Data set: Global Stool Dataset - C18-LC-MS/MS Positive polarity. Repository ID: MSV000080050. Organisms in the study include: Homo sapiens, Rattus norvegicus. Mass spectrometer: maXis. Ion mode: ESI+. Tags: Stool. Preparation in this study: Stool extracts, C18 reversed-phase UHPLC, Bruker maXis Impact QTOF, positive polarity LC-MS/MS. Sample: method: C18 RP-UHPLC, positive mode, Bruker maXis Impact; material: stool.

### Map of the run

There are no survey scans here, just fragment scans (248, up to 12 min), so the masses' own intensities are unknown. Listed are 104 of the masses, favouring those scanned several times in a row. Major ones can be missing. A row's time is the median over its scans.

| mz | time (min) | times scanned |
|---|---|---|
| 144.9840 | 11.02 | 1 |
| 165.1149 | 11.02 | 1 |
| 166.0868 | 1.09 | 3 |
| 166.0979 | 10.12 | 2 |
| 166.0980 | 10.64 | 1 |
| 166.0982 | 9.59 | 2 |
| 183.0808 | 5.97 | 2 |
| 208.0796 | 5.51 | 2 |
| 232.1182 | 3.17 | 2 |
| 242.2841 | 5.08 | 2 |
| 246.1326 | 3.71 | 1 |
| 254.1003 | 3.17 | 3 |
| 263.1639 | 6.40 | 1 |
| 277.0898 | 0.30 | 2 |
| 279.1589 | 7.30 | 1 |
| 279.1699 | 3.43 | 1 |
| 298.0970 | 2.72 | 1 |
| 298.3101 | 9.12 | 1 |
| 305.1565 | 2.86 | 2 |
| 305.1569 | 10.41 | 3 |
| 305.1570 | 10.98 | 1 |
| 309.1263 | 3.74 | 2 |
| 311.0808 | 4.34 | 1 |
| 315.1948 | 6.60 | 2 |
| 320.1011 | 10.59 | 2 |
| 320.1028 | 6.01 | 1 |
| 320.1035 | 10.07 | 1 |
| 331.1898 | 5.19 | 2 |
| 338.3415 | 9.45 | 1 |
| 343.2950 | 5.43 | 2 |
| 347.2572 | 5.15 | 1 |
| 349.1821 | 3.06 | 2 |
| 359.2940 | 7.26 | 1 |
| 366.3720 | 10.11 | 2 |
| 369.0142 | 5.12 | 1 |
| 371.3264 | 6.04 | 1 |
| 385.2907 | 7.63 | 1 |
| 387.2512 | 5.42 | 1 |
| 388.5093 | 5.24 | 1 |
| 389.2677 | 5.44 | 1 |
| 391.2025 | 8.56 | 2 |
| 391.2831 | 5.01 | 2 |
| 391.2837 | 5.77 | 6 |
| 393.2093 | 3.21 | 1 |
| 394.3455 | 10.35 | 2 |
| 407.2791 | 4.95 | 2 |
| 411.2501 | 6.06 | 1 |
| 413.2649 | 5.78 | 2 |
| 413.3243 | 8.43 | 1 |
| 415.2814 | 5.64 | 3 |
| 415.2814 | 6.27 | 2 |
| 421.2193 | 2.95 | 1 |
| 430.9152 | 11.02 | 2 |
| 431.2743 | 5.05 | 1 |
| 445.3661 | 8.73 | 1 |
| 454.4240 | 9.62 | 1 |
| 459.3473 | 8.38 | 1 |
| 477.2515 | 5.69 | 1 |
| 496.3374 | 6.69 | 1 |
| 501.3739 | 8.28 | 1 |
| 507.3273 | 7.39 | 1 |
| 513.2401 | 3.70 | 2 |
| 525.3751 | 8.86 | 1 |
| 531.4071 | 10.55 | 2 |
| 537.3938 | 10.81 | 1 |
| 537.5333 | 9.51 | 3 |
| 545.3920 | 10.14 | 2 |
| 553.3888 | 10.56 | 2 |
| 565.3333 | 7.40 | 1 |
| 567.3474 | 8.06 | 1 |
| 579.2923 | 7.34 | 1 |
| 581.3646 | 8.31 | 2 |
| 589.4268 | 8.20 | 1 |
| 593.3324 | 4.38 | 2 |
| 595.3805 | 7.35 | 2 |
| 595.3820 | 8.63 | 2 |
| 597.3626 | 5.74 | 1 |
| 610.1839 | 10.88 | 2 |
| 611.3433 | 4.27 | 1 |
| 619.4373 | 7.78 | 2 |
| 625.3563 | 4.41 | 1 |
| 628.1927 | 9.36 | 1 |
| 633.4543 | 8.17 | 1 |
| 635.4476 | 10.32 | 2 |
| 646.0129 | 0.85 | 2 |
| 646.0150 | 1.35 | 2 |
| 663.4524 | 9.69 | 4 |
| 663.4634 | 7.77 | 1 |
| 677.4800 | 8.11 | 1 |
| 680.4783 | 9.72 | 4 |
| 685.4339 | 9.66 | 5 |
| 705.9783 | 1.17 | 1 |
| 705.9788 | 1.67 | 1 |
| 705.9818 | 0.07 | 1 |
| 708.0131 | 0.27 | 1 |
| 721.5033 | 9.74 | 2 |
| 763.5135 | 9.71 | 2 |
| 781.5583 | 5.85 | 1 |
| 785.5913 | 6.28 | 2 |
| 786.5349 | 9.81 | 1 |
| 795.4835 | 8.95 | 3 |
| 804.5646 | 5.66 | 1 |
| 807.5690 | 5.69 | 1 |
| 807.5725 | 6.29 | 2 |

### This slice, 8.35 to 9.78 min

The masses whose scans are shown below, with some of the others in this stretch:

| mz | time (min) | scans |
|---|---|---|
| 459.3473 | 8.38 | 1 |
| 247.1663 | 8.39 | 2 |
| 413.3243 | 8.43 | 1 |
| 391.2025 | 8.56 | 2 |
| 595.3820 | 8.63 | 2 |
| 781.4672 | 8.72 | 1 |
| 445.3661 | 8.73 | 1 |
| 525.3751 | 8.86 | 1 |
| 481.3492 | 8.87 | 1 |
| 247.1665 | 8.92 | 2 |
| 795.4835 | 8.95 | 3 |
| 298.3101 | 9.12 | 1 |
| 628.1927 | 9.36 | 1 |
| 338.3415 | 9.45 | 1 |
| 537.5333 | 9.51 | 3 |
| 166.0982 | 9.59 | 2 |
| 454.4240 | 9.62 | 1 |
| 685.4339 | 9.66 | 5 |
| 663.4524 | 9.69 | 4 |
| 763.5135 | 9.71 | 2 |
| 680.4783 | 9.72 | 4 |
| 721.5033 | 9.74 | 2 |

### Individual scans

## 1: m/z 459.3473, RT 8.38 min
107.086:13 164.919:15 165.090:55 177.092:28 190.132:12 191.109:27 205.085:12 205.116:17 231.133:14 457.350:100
Tentative composition C29H47O4+. Much of the strong signal is not assigned to this ion.

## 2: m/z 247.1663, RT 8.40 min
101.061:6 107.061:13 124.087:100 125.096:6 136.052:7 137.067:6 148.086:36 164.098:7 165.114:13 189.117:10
Tentative composition C12H19N6+. This scan alone may not settle the call.

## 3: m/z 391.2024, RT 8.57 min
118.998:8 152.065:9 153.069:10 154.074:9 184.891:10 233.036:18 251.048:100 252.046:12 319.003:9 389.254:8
Likely Isodecyl diphenyl phosphate, CC(C)CCCCCCCOP(=O)(Oc1ccccc1)Oc1ccccc1 or a close isomer (C22H31O4P, [M+H]+). Likely class: Organic phosphoric acids and derivatives.
Chance of each structure for C22H31O4P [M+H]+:
- Isodecyl diphenyl phosphate, CC(C)CCCCCCCOP(=O)(Oc1ccccc1)Oc1ccccc1 47%
- 3,7-dimethyloctyl diphenyl phosphate, CC(C)CCCC(C)CCOP(=O)(Oc1ccccc1)Oc1ccccc1 9%
- decyl diphenyl phosphate, CCCCCCCCCCOP(=O)(Oc1ccccc1)Oc1ccccc1 8%
- diphenyl 2-propylheptyl phosphate, CCCCCC(CCC)COP(=O)(Oc1ccccc1)Oc1ccccc1 4%
- other 32%

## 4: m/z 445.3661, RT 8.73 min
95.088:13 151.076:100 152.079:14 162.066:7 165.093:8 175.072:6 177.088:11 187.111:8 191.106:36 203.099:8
Tentative composition C29H49O3+.
Chance of each structure for C29H48O3 [M+H]+:
- CC(=CC(=O)c1c(C)c(O)c(C)c(C)c1O)CCCC(C)CCCC(C)CCCC(C)C 8%
- Cc1c(C)c2c(c(C)c1O)C(=O)CC(C)(CCCC(C)CCCC(C)CCCC(C)C)O2 4%
- other 88%

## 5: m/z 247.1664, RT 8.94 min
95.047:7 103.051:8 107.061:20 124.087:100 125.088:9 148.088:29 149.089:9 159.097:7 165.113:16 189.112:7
Ion formula C12H19N6+; adduct and structure open. This scan alone may not settle the call.

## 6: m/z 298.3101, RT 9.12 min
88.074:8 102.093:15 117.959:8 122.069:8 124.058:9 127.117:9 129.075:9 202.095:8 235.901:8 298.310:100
Tentative composition C19H40NO+.

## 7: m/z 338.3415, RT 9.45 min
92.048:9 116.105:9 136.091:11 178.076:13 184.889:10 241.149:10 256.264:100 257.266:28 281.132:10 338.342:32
Ion formula C22H44NO+; adduct and structure open.

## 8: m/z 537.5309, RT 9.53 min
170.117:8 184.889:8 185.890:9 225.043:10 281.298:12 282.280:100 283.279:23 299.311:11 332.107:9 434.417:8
Tentative composition C34H69N2O2+. This scan alone may not settle the call.
Chance of each structure for C34H68N2O2 [M+H]+:
- N-[2-(hexadecanoylamino)ethyl]hexadecanamide, CCCCCCCCCCCCCCCC(=O)NCCNC(=O)CCCCCCCCCCCCCCC 19%
- other 81%

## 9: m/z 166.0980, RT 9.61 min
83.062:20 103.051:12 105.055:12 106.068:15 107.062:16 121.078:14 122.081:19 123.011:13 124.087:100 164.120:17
Losses from the precursor: C2H2O to 124.087. Tentative composition C8H12N3O+. Much of the strong signal is not assigned to this ion.

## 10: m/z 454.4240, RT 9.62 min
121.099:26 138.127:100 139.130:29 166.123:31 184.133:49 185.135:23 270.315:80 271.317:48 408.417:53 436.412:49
Losses from the precursor: H2O to 436.412, CH2O2 to 408.417. Tentatively 10-(octadecylamino)-10-oxodecanoic acid, CCCCCCCCCCCCCCCCCCNC(=O)CCCCCCCCC(=O)O or a related isomer (C28H55NO3, [M+H]+). Likely class: Fatty Acyls.

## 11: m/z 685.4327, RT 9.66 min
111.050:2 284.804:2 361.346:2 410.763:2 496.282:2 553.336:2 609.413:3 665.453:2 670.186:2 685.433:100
Tentative composition C42H63NaO4P+. This ion alone may not settle the call.

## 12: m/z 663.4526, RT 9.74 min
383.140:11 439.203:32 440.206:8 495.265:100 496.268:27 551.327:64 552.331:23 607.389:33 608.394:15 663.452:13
C42H63O4P, seen as [M+H]+. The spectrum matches Tris(2,4-di-tert-butylphenyl)phosphate, CC(C)(C)c1ccc(OP(=O)(Oc2ccc(C(C)(C)C)cc2C(C)(C)C)Oc2ccc(C(C)(C)C)cc2C(C)(C)C)c(C(C)(C)C)c1 (MSI level 2).

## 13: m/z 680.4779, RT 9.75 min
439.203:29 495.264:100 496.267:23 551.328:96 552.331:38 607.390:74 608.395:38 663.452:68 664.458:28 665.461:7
Comes out with scan 12, and the two masses fit one molecule, C42H63O4P, as [M+H]+ there and [M+NH4]+ here. Losses from the precursor: NH3 to 663.452. [M+NH4]+ of C42H63O4P, probably Tris(2,4-di-tert-butylphenyl)phosphate, CC(C)(C)c1ccc(OP(=O)(Oc2ccc(C(C)(C)C)cc2C(C)(C)C)Oc2ccc(C(C)(C)C)cc2C(C)(C)C)c(C(C)(C)C)c1. Likely class: Organic phosphoric acids and derivatives.
Chance of each structure for C42H63O4P [M+NH4]+:
- Tris(2,4-di-tert-butylphenyl)phosphate, CC(C)(C)c1ccc(OP(=O)(Oc2ccc(C(C)(C)C)cc2C(C)(C)C)Oc2ccc(C(C)(C)C)cc2C(C)(C)C)c(C(C)(C)C)c1 79%
- other 21%

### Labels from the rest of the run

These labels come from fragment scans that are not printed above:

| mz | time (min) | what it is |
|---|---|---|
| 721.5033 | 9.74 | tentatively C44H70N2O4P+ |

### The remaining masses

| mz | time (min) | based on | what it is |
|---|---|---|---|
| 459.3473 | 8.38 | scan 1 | tentatively C29H47O4+ (the spectrum may be mixed) |
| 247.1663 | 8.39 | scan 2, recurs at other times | tentatively C12H19N6+ (perhaps background, or a peak's tail) |
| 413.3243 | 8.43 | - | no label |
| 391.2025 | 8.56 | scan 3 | likely Isodecyl diphenyl phosphate or an isomer, C22H31O4P [M+H]+, usually a lab contaminant |
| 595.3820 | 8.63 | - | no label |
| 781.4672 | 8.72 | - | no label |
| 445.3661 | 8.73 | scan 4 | tentatively C29H49O3+ |
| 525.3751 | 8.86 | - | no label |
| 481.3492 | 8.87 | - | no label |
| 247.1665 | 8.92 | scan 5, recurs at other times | probably C12H19N6+ (perhaps background, or a peak's tail) |
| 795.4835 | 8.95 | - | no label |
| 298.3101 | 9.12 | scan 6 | tentatively C19H40NO+ |
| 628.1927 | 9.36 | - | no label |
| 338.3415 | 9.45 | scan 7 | C22H44NO+ |
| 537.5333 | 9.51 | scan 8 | tentatively C34H69N2O2+ |
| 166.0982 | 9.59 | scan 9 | tentatively C8H12N3O+ (the spectrum may be mixed) |
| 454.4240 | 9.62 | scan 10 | tentatively 10-(octadecylamino)-10-oxodecanoic acid or an isomer, C28H55NO3 [M+H]+, usually a lab contaminant |
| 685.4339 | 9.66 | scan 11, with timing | probably [M+Na]+ of the molecule that gives 663.4524 (putatively Tris(2,4-di-tert-butylphenyl)phosphate), usually a lab contaminant |
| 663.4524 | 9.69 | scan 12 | putatively Tris(2,4-di-tert-butylphenyl)phosphate, C42H63O4P [M+H]+, usually a lab contaminant |
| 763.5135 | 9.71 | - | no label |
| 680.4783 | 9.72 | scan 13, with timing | probably [M+NH4]+ of the molecule that gives 663.4524 (putatively Tris(2,4-di-tert-butylphenyl)phosphate), usually a lab contaminant |

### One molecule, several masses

- At 9.69 min, 3 masses probably come from one molecule, putatively Tris(2,4-di-tert-butylphenyl)phosphate (C42H63O4P), usually a lab contaminant: 663.4524 [M+H]+, 685.4339 [M+Na]+ and 680.4783 [M+NH4]+.